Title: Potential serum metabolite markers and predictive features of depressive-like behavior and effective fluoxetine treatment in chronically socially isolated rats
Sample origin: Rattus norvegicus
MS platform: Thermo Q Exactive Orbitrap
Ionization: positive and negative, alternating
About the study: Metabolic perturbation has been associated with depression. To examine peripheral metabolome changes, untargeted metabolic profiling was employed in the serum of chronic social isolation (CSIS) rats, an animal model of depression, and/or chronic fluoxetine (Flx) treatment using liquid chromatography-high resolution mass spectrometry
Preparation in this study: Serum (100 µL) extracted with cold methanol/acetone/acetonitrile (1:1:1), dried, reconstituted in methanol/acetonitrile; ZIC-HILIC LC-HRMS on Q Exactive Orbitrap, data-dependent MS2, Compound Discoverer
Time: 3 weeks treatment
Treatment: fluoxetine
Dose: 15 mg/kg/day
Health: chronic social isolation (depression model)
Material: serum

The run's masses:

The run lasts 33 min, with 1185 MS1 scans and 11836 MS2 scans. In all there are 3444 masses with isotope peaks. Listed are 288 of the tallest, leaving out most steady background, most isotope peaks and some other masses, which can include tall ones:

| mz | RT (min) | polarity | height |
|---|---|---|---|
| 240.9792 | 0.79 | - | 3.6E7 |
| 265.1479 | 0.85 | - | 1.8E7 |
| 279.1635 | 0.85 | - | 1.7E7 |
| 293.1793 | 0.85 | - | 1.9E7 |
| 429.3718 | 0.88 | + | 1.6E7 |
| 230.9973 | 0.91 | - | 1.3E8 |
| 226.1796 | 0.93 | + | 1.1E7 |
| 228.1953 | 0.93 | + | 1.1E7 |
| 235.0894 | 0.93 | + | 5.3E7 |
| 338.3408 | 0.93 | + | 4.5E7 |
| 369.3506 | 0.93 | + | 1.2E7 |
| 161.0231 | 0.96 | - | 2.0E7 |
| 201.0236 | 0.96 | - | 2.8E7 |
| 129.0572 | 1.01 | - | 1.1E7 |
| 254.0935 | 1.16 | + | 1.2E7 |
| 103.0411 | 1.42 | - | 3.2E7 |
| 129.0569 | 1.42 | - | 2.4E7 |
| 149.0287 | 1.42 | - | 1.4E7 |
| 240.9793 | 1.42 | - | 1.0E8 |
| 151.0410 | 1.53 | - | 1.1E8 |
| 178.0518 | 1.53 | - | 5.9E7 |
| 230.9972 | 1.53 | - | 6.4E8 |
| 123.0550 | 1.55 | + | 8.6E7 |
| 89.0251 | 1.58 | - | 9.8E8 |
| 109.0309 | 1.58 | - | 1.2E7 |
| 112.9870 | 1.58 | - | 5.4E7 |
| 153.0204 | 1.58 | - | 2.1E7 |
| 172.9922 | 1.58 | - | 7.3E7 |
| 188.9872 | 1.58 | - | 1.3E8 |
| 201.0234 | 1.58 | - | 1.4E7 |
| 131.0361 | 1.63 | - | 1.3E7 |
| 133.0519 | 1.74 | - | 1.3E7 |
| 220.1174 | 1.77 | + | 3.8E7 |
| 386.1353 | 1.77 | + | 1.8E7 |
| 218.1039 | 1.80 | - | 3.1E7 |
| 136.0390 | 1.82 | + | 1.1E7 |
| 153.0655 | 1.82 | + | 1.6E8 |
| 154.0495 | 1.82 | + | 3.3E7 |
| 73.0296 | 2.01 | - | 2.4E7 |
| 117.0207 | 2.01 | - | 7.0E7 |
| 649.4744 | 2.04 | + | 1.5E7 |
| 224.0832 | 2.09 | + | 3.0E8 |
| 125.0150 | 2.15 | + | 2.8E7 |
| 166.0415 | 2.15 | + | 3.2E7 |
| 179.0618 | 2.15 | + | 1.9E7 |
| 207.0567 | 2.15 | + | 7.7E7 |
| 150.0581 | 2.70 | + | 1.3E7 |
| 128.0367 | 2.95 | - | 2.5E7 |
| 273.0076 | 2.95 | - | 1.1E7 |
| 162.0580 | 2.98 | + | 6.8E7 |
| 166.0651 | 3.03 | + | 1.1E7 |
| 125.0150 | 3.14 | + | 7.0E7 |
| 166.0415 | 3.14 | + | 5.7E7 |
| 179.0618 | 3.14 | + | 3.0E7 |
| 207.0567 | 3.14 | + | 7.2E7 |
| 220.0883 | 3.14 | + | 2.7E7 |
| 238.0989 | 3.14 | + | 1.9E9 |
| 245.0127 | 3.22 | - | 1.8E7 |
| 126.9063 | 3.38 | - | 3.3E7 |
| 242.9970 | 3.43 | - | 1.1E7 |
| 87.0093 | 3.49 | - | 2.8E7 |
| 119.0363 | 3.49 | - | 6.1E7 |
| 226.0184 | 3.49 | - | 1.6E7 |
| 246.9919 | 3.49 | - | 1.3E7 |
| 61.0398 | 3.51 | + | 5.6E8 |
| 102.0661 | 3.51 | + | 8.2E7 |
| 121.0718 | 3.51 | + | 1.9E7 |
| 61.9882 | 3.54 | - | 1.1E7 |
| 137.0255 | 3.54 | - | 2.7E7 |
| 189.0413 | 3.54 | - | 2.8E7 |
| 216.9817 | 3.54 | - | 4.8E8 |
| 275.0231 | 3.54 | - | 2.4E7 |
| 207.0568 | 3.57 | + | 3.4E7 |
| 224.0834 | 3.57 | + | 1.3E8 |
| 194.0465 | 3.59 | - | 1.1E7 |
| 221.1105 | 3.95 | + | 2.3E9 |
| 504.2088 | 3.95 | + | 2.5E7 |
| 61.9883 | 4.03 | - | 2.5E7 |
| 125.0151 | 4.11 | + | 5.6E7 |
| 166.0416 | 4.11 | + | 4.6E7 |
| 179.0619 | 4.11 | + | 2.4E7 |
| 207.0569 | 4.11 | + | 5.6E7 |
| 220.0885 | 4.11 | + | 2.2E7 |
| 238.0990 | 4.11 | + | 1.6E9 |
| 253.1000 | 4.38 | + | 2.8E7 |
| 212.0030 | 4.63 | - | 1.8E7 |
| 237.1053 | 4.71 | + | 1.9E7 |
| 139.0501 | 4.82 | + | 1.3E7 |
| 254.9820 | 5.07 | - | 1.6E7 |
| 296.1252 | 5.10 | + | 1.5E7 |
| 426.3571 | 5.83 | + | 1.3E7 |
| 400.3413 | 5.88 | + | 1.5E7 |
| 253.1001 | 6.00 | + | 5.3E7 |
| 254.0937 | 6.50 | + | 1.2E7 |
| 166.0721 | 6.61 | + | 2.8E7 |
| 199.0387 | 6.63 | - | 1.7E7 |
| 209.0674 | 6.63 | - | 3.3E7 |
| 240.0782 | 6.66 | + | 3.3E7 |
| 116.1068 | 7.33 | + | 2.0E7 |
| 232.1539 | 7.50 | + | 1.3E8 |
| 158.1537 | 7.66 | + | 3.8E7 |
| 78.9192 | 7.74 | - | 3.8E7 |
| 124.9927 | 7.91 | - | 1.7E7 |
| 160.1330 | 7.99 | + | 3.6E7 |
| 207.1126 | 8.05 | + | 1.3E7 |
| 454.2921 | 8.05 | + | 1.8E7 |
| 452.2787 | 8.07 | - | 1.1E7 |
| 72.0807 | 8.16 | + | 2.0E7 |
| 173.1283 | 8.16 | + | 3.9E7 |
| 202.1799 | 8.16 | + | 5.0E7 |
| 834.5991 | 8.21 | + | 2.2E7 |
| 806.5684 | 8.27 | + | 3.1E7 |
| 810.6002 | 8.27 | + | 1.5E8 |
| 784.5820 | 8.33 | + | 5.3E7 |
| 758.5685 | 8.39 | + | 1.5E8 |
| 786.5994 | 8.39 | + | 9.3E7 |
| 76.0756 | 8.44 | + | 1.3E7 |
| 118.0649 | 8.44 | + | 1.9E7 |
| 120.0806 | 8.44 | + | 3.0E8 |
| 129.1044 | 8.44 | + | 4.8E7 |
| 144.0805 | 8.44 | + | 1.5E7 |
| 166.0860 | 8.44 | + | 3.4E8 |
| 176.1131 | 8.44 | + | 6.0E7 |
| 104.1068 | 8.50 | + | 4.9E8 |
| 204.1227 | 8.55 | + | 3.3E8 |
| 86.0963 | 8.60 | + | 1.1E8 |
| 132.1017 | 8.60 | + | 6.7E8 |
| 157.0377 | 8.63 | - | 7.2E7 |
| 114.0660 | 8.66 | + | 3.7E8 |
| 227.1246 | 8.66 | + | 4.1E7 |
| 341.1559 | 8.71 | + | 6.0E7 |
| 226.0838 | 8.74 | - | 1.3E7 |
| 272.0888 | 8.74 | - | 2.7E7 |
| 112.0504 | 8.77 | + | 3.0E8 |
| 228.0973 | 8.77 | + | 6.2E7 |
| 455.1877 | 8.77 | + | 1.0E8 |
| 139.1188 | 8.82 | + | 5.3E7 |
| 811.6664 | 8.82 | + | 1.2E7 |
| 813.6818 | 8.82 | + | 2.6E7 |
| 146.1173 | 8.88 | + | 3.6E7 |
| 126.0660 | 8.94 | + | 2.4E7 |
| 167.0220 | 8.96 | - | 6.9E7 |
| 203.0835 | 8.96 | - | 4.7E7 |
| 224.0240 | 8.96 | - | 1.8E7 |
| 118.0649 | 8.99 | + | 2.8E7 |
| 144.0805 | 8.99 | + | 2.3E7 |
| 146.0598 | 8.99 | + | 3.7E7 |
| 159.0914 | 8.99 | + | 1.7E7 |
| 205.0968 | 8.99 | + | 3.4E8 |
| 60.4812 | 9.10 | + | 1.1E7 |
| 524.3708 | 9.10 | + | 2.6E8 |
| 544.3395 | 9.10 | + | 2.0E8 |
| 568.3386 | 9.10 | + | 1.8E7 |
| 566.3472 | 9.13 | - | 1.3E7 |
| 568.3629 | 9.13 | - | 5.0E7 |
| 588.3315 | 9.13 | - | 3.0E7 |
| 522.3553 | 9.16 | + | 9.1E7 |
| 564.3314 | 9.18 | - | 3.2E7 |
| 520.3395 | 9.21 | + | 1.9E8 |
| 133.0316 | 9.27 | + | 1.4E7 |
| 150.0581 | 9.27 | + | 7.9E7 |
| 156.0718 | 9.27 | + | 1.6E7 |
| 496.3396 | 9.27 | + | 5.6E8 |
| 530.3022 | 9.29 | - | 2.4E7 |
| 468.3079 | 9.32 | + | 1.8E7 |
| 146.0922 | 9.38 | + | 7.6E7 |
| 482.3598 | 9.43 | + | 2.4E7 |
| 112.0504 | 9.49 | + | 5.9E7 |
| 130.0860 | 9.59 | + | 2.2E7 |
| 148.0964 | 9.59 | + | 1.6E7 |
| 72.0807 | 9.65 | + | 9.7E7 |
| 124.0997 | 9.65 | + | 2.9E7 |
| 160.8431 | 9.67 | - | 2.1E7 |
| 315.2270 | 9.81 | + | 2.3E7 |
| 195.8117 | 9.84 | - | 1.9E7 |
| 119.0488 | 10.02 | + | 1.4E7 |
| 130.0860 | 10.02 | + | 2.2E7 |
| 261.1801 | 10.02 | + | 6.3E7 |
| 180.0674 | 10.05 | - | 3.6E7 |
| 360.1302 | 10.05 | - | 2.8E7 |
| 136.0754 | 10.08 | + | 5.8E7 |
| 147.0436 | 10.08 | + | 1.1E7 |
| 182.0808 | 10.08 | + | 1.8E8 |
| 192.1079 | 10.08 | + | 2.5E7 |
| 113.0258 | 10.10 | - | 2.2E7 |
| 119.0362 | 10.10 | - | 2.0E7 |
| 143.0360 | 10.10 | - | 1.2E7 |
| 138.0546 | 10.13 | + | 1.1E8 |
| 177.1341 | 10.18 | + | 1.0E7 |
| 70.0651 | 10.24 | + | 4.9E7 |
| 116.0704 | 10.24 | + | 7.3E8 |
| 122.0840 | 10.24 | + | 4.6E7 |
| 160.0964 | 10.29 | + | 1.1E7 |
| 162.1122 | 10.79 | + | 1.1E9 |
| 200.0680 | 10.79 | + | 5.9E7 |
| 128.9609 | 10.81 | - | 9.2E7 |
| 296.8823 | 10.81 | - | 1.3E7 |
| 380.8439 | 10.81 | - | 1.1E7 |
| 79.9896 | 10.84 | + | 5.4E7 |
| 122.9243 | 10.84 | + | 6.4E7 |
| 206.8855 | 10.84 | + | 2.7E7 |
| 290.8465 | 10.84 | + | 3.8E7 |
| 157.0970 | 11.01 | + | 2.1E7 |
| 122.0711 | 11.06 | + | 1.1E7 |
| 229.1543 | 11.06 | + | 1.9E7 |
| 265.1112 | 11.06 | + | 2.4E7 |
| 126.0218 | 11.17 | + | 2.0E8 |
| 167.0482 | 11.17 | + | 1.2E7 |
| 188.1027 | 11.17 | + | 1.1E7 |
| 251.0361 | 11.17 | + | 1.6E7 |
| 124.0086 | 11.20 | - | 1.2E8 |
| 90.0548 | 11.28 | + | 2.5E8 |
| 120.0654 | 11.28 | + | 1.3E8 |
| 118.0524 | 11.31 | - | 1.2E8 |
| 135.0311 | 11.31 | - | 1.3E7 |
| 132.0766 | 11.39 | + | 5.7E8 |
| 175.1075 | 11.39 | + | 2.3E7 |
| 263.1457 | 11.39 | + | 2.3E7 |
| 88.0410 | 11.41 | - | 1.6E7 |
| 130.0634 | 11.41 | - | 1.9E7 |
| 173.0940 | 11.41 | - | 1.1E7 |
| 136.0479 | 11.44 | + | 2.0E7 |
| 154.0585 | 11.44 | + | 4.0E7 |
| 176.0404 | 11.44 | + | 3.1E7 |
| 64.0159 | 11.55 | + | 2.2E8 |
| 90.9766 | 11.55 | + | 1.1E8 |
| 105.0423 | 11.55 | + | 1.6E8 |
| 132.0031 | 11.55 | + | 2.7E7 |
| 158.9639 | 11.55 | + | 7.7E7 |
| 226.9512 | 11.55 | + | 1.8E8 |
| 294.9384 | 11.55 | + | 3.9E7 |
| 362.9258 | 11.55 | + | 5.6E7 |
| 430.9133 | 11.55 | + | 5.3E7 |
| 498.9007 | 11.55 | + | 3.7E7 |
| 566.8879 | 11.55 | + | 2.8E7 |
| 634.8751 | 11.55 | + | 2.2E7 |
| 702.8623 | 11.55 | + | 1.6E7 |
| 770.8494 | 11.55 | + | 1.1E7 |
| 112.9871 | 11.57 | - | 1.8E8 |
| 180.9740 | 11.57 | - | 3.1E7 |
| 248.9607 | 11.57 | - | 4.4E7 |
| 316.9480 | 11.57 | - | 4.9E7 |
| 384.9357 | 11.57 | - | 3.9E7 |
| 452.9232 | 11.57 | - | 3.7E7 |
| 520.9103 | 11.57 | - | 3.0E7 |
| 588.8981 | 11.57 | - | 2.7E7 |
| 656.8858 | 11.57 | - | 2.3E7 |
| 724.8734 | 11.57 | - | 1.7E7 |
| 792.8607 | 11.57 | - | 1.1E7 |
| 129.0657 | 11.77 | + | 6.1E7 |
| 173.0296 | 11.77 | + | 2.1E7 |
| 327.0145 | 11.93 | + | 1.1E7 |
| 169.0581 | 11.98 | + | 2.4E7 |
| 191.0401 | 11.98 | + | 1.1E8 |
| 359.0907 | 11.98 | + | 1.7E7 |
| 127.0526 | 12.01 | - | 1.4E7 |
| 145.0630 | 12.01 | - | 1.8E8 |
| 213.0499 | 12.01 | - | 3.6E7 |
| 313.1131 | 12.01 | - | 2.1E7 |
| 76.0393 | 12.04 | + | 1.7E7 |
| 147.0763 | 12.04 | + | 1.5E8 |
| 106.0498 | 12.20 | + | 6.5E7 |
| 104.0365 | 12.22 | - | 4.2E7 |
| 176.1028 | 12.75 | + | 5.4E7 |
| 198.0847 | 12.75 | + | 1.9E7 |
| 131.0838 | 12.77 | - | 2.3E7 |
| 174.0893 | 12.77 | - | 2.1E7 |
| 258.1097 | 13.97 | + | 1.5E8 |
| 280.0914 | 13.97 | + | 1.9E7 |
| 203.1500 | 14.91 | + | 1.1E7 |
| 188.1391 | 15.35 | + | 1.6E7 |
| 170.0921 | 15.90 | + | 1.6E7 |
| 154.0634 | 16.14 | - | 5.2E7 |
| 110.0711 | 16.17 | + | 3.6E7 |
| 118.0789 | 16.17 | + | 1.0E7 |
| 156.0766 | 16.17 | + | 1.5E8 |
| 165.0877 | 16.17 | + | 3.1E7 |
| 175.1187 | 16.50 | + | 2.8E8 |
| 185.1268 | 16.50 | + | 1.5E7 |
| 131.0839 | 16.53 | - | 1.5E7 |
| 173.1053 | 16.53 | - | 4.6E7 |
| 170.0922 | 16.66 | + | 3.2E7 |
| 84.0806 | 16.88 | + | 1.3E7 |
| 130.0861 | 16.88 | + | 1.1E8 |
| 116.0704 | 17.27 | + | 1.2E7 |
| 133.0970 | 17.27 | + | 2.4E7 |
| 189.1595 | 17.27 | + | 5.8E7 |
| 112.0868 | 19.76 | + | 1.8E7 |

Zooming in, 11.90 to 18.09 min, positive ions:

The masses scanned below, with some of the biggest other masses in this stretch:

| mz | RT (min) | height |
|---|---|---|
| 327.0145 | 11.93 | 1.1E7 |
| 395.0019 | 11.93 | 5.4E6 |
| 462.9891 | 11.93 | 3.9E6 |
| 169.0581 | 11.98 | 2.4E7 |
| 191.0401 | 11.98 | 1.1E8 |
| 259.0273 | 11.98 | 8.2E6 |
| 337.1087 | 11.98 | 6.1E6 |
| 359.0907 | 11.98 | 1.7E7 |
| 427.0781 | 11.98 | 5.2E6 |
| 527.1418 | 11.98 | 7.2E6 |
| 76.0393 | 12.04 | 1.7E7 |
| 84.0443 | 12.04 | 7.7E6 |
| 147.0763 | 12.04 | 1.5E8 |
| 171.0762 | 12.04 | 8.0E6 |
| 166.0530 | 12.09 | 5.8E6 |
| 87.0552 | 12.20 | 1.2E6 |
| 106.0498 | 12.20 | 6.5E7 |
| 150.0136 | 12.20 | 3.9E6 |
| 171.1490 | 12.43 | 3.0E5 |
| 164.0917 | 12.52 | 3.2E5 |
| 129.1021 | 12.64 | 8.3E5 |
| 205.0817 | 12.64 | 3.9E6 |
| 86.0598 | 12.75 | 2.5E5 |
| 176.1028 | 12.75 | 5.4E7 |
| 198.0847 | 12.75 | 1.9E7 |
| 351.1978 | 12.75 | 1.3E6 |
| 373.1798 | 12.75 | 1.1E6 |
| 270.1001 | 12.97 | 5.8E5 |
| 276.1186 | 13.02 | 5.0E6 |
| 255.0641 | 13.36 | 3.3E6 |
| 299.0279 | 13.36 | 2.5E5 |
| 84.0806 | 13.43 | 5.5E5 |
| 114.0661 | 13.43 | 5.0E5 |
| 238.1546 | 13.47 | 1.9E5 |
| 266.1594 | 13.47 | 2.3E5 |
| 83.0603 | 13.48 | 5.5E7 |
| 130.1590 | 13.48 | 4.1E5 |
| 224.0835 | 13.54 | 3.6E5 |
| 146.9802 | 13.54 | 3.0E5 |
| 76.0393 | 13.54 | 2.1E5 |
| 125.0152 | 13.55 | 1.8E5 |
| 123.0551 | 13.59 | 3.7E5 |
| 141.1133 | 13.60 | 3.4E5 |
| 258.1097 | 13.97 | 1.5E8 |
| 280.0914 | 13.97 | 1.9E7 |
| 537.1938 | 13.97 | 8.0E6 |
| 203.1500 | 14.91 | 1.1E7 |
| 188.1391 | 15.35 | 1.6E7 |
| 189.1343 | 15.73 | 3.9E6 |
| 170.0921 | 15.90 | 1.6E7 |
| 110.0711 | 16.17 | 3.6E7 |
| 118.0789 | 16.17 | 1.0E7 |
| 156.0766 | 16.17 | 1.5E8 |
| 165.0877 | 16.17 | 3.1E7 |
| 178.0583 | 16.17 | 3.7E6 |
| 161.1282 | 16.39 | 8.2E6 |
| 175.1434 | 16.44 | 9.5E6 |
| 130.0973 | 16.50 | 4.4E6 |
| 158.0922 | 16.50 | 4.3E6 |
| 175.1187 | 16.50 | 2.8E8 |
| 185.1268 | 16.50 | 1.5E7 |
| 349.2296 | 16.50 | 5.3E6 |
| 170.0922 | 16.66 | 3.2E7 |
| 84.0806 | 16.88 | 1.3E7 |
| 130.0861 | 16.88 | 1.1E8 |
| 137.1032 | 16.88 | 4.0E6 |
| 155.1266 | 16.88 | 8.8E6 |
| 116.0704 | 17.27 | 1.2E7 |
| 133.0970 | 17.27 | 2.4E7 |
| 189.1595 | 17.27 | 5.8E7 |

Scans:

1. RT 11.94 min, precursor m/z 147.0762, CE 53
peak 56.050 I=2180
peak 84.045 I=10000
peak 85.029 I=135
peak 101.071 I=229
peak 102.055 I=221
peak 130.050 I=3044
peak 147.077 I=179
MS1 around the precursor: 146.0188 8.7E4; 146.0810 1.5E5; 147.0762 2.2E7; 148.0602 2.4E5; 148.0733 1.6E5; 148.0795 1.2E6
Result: Level 2: Glutamine | C5H10N2O3 | [M+H]+ | NC(=O)CCC(N)C(=O)O. Class: Organic acids and derivatives > Carboxylic acids and derivatives.
Peaks:
  56.050: C3H6N+ (C2H5NO3 lost)
  84.045: C4H6NO+ (CH5NO2 lost)
  85.029: C4H5O2+ (CH6N2O lost)
  101.071: C4H9N2O+ (CH2O2 lost)
  102.055: C4H8NO2+ (CH3NO lost)
  130.050: C5H8NO3+ (NH3 lost)
  147.077: precursor

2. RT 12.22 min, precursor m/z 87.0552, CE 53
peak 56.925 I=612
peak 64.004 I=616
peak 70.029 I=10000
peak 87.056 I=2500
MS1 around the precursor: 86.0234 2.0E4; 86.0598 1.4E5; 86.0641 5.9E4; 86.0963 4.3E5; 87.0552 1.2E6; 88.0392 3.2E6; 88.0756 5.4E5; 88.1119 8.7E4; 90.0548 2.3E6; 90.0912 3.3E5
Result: Ion C3H7N2O+, likely [M+H]+ of C3H6N2O; structure open.
Chance of each structure for C3H6N2O [M+H]+:
  2-Imidazolidinone, O=C1NCCN1 0.33
  2-aminoprop-2-enamide, C=C(N)C(N)=O 0.04
  none of these 0.63
Peaks:
  70.029: C3H4NO+ (NH3 lost)
  87.056: precursor

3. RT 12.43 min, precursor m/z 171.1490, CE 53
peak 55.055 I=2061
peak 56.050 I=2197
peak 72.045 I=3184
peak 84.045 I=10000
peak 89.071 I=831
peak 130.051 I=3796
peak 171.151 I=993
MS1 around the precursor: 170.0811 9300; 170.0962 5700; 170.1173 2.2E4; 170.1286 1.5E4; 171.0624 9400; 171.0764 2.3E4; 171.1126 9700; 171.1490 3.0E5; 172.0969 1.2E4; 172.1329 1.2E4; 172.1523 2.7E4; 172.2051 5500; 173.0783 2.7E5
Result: [M+H]+ of C9H18N2O; best candidate, uncertain: 3-Cyclohexyl-1,1-dimethylurea, CN(C)C(=O)NC1CCCCC1.
Chance of each structure for C9H18N2O [M+H]+:
  3-Cyclohexyl-1,1-dimethylurea, CN(C)C(=O)NC1CCCCC1 0.51
  none of these 0.49
Peaks:
  55.055: C4H7+ (C5H12N2O lost)
  56.050: C3H6N+ (C6H13NO lost)
  72.045: C3H6NO+ (C6H13N lost)
  84.045: C4H6NO+ (C5H13N lost)
  89.071: C3H9N2O+ (C6H10 lost)
  171.151: precursor

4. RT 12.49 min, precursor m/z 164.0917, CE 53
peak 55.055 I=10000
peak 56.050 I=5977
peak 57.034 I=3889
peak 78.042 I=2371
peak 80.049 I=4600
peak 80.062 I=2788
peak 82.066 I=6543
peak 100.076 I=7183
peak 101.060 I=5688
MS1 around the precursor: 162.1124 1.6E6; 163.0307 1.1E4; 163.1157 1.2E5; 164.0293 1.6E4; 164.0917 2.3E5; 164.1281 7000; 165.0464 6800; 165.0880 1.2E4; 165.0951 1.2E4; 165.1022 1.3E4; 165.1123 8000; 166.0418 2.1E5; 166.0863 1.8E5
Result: Ion C6H14NO4+, likely [M+H]+ of C6H13NO4; structure open. Likely class: Carboxylic acids and derivatives.
Chance of each structure for C6H13NO4 [M+H]+:
  2-amino-5,6-dihydroxyhexanoic acid, NC(CCC(O)CO)C(=O)O 0.14
  2-amino-6,6-dihydroxyhexanoic acid, NC(CCCC(O)O)C(=O)O 0.13
  none of these 0.73
Peaks:
  55.055: C4H7+ (C2H7NO4 lost)
  56.050: C3H6N+ (C3H8O4 lost)
  57.034: C3H5O+ (C3H9NO3 lost)
  80.049: C5H6N+
  82.066: C5H8N+
  100.076: C5H10NO+ (CH2O2 + H2O lost)
  101.060: C5H9O2+ (CH5NO2 lost)

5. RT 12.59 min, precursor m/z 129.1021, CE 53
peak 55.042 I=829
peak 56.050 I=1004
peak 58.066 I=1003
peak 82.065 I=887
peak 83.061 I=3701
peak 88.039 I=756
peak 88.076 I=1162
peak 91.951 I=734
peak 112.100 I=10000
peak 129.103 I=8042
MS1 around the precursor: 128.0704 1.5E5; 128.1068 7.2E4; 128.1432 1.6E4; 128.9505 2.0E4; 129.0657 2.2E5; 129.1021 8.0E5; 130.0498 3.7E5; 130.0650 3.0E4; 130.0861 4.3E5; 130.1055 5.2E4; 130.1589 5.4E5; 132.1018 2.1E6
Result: Ion formula C6H13N2O+; adduct and structure open.
Peaks:
  56.050: C3H6N+ (C3H7NO lost)
  58.066: C3H8N+ (C3H5NO lost)
  82.065: C5H8N+ (CH5NO lost)
  83.061: C4H7N2+ (C2H6O lost)
  88.076: C4H10NO+ (C2H3N lost)
  129.103: precursor

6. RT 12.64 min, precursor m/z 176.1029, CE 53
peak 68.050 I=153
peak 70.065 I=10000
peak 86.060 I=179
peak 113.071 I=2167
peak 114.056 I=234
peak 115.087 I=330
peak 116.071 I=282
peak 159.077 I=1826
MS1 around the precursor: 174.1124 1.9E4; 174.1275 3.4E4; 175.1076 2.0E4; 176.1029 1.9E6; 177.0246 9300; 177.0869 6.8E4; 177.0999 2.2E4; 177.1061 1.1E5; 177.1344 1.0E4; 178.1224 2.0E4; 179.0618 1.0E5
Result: Citrulline, C6H13N3O3, [M+H]+, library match (level 2). SMILES N=C(O)NCCCC(N)C(=O)O. Belongs to Carboxylic acids and derivatives.
Peaks:
  68.050: C4H6N+ (C2H8N2O3 lost)
  70.065: C4H8N+ (C2H6N2O3 lost)
  86.060: C4H8NO+ (C2H6N2O2 lost)
  113.071: C5H9N2O+ (CH5NO2 lost)
  114.056: C5H8NO2+ (CH6N2O lost)
  115.087: C5H11N2O+ (CH3NO2 lost)
  116.071: C5H10NO2+ (CH4N2O lost)
  159.077: C6H11N2O3+ (NH3 lost)

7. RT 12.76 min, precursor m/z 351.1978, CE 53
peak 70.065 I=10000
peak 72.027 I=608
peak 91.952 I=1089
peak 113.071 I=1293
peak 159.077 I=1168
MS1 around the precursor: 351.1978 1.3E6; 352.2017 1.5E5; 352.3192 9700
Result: Appears at about the same time as scan 6, and together they fit one molecule, C6H13N3O3, as [M+H]+ there and [2M+H]+ here. That would make the ion C12H27N6O6+.
Peaks:
  70.065: C4H8N+
  113.071: C5H9N2O+
  159.077: C6H11N2O3+ (C6H16N4O3 lost)

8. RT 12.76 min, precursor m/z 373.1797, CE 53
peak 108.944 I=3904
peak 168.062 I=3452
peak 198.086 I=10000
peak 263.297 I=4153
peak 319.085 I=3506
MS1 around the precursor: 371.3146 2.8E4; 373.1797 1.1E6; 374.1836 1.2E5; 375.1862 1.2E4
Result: Comes out with scan 6, and together they fit one molecule, C6H13N3O3, as [M+H]+ there and [2M+Na]+ here. [2M+Na]+ of C6H13N3O3; best candidate, uncertain: Citrulline, NC(=O)NCCCC(N)C(=O)O. Another ion of the same compound would help confirm this.
Peaks:
  168.062: C3H10N3O5+
  198.086: C6H13N3NaO3+ (C6H13N3O3 lost)

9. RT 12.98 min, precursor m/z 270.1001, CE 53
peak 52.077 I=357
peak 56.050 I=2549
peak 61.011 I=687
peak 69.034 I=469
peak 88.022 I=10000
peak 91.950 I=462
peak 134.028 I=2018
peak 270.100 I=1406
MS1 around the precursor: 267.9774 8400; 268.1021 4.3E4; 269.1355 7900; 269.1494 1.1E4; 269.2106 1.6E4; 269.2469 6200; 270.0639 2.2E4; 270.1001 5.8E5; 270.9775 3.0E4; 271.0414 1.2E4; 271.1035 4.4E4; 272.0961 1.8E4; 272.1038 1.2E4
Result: Ion C9H20NO6S+, likely [M+H]+ of C9H19NO6S; structure open.
Chance of each structure for C9H19NO6S [M+H]+:
  NC(CCSCC(O)C(O)C(O)CO)C(=O)O (in silico) 0.18
  none of these 0.82
Peaks:
  56.050: C3H6N+
  61.011: C2H5S+
  69.034: C4H5O+
  88.022: C3H6NS+ (C6H14O6 lost)
  134.028: C4H8NO2S+ (C5H12O4 lost)
  270.100: precursor

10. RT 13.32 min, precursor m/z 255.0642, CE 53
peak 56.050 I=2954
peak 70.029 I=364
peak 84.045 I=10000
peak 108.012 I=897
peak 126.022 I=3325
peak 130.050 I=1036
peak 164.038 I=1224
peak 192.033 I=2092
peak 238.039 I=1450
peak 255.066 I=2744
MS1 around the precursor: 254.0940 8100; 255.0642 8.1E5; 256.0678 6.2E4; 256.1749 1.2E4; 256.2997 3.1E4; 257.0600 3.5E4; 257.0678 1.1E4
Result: Likely Glutaurine, NC(CCC(=O)NCCS(=O)(=O)O)C(=O)O (C7H14N2O6S, [M+H]+). Likely class: Carboxylic acids and derivatives.
Chance of each structure for C7H14N2O6S [M+H]+:
  Glutaurine, NC(CCC(=O)NCCS(=O)(=O)O)C(=O)O 0.77
  5-amino-5-oxo-2-(2-sulfoethylamino)pentanoic acid, NC(=O)CCC(NCCS(=O)(=O)O)C(=O)O 0.05
  none of these 0.18
Peaks:
  56.050: C3H6N+ (C4H9NO6S lost)
  84.045: C4H6NO+ (C3H9NO5S lost)
  108.012: C2H6NO2S+ (C5H9NO4 lost)
  126.022: C2H8NO3S+ (C5H7NO3 lost)
  130.050: C5H8NO3+ (C2H7NO3S lost)
  164.038: C5H10NO3S+ (C2H5NO3 lost)
  192.033: C6H10NO4S+ (CH5NO2 lost)
  238.039: C7H12NO6S+ (NH3 lost)
  255.066: precursor

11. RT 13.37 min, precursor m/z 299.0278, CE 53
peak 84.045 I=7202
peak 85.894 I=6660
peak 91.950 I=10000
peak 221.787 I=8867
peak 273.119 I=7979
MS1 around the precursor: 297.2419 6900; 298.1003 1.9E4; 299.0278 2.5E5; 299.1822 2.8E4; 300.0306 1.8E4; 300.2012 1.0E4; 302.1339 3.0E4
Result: Elutes with scan 10, and together they fit one molecule, C7H14N2O6S, as [M+H]+ there and [M+2Na-H]+ here. Going by this scan only: Likely inorganic or metal-containing ion.

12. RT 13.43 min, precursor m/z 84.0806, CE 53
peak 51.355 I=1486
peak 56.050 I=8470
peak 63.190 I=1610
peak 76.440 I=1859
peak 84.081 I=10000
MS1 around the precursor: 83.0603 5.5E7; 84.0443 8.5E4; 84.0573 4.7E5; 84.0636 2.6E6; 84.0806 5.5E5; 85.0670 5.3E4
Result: Ion formula C5H10N+; adduct and structure open. This scan alone may not settle the call. The spectrum may be mixed.
Chance of each structure for C5H11NO [M+H-H2O]+:
  N-Butylformamide, CCCCNC=O 0.16
  Diethylformamide, CCN(C=O)CC 0.03
  none of these 0.81
Peaks:
  56.050: C3H6N+ (C2H4 lost)
  84.081: precursor

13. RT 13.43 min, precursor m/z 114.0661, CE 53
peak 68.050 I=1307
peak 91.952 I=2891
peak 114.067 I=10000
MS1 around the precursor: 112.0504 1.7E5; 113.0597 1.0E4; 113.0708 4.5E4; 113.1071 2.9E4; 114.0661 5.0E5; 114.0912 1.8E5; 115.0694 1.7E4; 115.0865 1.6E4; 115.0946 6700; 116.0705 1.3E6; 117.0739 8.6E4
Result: Ion formula C4H8N3O+; adduct and structure open. This scan alone may not settle the call.

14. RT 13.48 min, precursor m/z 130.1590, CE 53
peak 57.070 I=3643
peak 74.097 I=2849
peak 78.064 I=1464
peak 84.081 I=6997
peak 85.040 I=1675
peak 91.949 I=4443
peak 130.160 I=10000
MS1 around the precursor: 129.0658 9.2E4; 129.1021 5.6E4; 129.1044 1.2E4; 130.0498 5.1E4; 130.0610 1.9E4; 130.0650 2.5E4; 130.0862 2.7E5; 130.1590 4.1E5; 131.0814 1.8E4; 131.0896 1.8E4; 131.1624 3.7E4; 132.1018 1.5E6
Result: Best ion formula, uncertain: C8H20N+.

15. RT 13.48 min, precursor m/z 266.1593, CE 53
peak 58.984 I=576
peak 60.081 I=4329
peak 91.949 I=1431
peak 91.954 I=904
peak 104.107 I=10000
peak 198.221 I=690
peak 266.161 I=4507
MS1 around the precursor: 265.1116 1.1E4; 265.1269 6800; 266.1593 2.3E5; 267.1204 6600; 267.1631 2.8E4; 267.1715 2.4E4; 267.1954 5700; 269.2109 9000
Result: [M]+ of C11H24NO6; a weak lead is C[N+](C)(C)CCOC1OC(CO)C(O)C(O)C1O or something close to it. Likely class: Organooxygen compounds.
Chance of each structure for C11H24NO6 [M]+:
  C[N+](C)(C)CCOC1OC(CO)C(O)C(O)C1O 0.45
  C[N+](C)(C)CCOCC1OC(O)C(O)C(O)C1O 0.05
  none of these 0.50
Peaks:
  60.081: C3H10N+
  104.107: C5H14NO+ (C6H10O5 lost)
  266.161: precursor

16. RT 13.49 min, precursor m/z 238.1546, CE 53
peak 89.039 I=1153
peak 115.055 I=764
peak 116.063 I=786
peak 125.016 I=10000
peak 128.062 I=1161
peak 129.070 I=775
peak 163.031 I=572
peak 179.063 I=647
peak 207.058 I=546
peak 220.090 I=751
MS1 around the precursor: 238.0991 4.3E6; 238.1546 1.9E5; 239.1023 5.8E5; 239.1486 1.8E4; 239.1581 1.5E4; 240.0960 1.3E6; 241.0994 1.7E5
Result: Not annotated. The spectrum may be mixed.

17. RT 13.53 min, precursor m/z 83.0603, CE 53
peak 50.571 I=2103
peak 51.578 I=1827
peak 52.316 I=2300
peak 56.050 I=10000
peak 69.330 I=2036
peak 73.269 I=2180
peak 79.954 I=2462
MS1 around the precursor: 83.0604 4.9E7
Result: Ion formula C4H7N2+; adduct and structure open. This scan alone may not settle the call. Much of the strong signal is not assigned to this ion.

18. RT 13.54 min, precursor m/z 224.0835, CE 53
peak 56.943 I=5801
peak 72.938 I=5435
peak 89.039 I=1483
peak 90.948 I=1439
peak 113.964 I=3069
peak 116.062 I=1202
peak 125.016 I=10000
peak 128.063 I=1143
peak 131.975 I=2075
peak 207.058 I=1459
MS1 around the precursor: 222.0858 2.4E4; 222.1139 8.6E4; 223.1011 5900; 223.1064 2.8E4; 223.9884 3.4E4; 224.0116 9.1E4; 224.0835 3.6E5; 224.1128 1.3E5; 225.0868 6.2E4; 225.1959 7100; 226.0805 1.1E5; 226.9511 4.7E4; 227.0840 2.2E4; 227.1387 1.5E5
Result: Mass differences fit NH3 to 207.058.

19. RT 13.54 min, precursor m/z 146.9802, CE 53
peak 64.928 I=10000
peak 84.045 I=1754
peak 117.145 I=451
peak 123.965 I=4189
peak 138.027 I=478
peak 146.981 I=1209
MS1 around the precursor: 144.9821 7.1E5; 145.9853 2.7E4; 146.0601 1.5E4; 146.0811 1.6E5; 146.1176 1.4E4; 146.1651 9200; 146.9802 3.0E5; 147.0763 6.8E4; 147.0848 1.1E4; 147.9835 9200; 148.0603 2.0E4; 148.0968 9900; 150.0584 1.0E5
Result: Likely inorganic or metal-containing ion.

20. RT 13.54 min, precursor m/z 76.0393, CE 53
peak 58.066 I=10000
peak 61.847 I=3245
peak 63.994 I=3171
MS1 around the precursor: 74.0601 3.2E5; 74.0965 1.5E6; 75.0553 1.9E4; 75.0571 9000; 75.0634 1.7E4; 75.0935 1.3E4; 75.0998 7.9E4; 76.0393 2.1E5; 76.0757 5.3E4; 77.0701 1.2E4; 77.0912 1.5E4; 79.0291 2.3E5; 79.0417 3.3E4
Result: Ion formula C2H6NO2+; adduct and structure open. This scan alone may not settle the call. Much of the strong signal is not assigned to this ion.

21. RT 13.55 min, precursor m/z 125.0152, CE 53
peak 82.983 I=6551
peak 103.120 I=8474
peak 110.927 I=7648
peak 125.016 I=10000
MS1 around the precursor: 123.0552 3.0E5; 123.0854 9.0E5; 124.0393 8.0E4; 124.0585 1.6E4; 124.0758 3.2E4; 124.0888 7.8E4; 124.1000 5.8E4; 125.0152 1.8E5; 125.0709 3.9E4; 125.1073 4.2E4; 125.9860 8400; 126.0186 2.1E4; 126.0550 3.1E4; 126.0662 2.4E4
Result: Best ion formula, uncertain: C7H6Cl+. This scan alone may not settle the call.

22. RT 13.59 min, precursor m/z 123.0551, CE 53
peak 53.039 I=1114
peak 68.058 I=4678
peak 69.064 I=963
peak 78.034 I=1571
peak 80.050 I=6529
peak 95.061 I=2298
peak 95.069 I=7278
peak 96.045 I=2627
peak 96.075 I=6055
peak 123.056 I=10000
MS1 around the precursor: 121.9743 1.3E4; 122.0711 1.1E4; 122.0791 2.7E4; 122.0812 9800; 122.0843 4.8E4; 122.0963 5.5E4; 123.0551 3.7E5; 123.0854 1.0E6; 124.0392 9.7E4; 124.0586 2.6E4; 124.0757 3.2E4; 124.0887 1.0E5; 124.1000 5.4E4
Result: Ion formula C6H7N2O+; adduct and structure open. The spectrum may be mixed.

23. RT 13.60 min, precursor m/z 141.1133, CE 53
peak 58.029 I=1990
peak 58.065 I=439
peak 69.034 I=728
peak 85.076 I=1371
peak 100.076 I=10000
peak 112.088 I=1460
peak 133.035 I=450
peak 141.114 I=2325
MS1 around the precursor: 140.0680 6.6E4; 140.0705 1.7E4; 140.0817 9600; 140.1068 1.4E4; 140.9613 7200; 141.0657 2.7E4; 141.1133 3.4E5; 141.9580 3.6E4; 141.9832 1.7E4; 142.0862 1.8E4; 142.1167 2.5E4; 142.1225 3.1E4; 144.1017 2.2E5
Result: Ion formula C6H13N4+; adduct and structure open. Much of the strong signal is not assigned to this ion.

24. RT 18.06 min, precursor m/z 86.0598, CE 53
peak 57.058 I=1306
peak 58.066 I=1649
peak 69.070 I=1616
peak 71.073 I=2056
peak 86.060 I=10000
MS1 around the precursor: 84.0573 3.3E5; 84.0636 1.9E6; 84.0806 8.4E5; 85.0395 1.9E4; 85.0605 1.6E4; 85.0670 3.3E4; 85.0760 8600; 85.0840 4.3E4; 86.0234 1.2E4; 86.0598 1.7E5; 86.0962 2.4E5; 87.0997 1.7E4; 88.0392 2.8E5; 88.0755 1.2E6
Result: Ion formula C4H8NO+; adduct and structure open. This scan alone may not settle the call. The spectrum may be mixed.

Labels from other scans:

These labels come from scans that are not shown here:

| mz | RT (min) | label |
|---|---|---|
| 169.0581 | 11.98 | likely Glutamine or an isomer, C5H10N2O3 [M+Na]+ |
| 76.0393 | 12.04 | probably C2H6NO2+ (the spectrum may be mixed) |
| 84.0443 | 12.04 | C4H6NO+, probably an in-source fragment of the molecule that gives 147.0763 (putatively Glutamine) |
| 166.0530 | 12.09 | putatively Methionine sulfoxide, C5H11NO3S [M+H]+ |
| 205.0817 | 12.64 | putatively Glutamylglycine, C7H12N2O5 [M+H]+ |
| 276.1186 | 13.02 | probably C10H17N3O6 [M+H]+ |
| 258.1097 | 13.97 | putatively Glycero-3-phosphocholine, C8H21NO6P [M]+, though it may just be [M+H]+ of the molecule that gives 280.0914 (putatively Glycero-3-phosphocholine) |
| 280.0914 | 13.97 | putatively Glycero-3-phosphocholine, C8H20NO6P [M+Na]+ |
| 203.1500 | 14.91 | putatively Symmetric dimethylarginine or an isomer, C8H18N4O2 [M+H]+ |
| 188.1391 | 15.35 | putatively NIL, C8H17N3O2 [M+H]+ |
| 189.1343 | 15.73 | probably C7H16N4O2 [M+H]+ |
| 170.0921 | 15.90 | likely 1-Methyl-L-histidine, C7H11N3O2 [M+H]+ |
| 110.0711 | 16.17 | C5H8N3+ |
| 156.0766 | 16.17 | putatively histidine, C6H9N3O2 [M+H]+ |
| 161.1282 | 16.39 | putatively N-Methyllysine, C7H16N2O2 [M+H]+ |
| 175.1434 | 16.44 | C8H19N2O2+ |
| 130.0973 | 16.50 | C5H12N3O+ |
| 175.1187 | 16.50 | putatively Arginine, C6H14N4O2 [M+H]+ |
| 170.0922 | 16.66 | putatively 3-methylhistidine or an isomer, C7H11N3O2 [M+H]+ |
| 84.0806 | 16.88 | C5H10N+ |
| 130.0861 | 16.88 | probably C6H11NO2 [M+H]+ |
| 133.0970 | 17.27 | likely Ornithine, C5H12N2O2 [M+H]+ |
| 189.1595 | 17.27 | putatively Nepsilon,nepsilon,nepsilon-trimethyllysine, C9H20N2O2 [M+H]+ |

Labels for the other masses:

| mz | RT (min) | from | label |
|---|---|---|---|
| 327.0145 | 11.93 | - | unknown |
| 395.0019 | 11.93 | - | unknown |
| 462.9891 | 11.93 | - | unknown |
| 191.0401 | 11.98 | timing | probably [M+2Na-H]+ of the molecule that gives 169.0581 (likely Glutamine or an isomer) |
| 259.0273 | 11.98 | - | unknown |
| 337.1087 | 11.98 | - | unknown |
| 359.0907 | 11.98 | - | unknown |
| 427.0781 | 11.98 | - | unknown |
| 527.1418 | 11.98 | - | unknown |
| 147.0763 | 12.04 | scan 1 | putatively Glutamine, C5H10N2O3 [M+H]+ |
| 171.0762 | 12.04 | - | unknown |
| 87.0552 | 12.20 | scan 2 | probably C3H6N2O [M+H]+ |
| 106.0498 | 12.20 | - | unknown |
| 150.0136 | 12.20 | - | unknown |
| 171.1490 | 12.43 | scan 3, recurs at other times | tentatively 3-Cyclohexyl-1,1-dimethylurea, C9H18N2O [M+H]+ (perhaps background, or a peak's tail) |
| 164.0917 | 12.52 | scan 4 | probably C6H13NO4 [M+H]+ |
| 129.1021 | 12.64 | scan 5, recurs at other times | C6H13N2O+ (perhaps background, or a peak's tail) |
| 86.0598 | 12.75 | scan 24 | probably C4H8NO+ (the spectrum may be mixed) |
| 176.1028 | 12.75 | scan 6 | putatively Citrulline, C6H13N3O3 [M+H]+ |
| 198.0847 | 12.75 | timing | probably [M+Na]+ of the molecule that gives 176.1028 (putatively Citrulline) |
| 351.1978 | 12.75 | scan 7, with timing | probably [2M+H]+ of the molecule that gives 176.1028 (putatively Citrulline) |
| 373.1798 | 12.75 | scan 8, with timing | probably [2M+Na]+ of the molecule that gives 176.1028 (putatively Citrulline) |
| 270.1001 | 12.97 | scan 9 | probably C9H19NO6S [M+H]+ |
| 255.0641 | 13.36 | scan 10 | likely Glutaurine, C7H14N2O6S [M+H]+ |
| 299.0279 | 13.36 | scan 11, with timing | probably [M+2Na-H]+ of the molecule that gives 255.0641 (likely Glutaurine) |
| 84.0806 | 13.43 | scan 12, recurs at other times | probably C5H10N+ (the spectrum may be mixed) (perhaps background, or a peak's tail) |
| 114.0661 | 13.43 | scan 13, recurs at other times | probably C4H8N3O+ (perhaps background, or a peak's tail) |
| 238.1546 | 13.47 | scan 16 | unknown |
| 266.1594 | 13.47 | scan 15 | tentatively C[N+](C)(C)CCOC1OC(CO)C(O)C(O)C1O or an isomer, C11H24NO6 [M]+ |
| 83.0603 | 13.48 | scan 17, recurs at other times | probably C4H7N2+ (the spectrum may be mixed) (perhaps background, or a peak's tail) |
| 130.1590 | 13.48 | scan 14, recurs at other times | tentatively C8H20N+ (perhaps background, or a peak's tail) |
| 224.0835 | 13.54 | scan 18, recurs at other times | unknown (perhaps background, or a peak's tail) |
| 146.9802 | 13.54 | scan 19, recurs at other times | probably an inorganic or metal-containing ion (perhaps background, or a peak's tail) |
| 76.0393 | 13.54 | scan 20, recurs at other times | probably C2H6NO2+ (the spectrum may be mixed) (perhaps background, or a peak's tail) |
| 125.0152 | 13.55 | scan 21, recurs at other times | tentatively C7H6Cl+ (perhaps background, or a peak's tail) |
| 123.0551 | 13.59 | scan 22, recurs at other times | probably C6H7N2O+ (the spectrum may be mixed) (perhaps background, or a peak's tail) |
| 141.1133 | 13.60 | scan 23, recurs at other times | probably C6H13N4+ (the spectrum may be mixed) (perhaps background, or a peak's tail) |
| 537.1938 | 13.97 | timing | probably [2M+Na]+ of the molecule that gives 280.0914 (putatively Glycero-3-phosphocholine) |
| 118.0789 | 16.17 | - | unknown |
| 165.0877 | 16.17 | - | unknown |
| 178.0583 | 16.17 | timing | probably [M+Na]+ of the molecule that gives 156.0766 (putatively histidine) |
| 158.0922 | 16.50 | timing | probably [M+H-NH3]+ of the molecule that gives 175.1187 (putatively Arginine) |
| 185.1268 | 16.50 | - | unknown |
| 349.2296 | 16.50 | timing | probably [2M+H]+ of the molecule that gives 175.1187 (putatively Arginine) |
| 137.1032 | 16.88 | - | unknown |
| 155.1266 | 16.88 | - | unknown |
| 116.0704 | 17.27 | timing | probably [M+H-NH3]+ of the molecule that gives 133.0970 (likely Ornithine) |

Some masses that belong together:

- At 11.98 min, 2 masses probably come from one molecule, likely Glutamine or an isomer (C5H10N2O3): 169.0581 [M+Na]+ and 191.0401 [M+2Na-H]+.
- At 12.04 min, 2 masses probably come from one molecule, putatively Glutamine (C5H10N2O3): 147.0763 [M+H]+ and 84.0443 fragment.
- At 12.75 min, 4 masses probably come from one molecule, putatively Citrulline (C6H13N3O3): 176.1028 [M+H]+, 198.0847 [M+Na]+, 351.1978 [2M+H]+ and 373.1798 [2M+Na]+.
- At 13.36 min, 2 masses probably come from one molecule, likely Glutaurine (C7H14N2O6S): 255.0641 [M+H]+ and 299.0279 [M+2Na-H]+.
- At 13.97 min, 2 masses probably come from one molecule, putatively Glycero-3-phosphocholine (C8H20NO6P): 280.0914 [M+Na]+ and 537.1938 [2M+Na]+.
- At 16.17 min, 2 masses probably come from one molecule, putatively histidine (C6H9N3O2): 156.0766 [M+H]+ and 178.0583 [M+Na]+.
- At 16.50 min, 3 masses probably come from one molecule, putatively Arginine (C6H14N4O2): 175.1187 [M+H]+, 349.2296 [2M+H]+ and 158.0922 [M+H-NH3]+.
- At 17.27 min, 2 masses probably come from one molecule, likely Ornithine (C5H12N2O2): 133.0970 [M+H]+ and 116.0704 [M+H-NH3]+.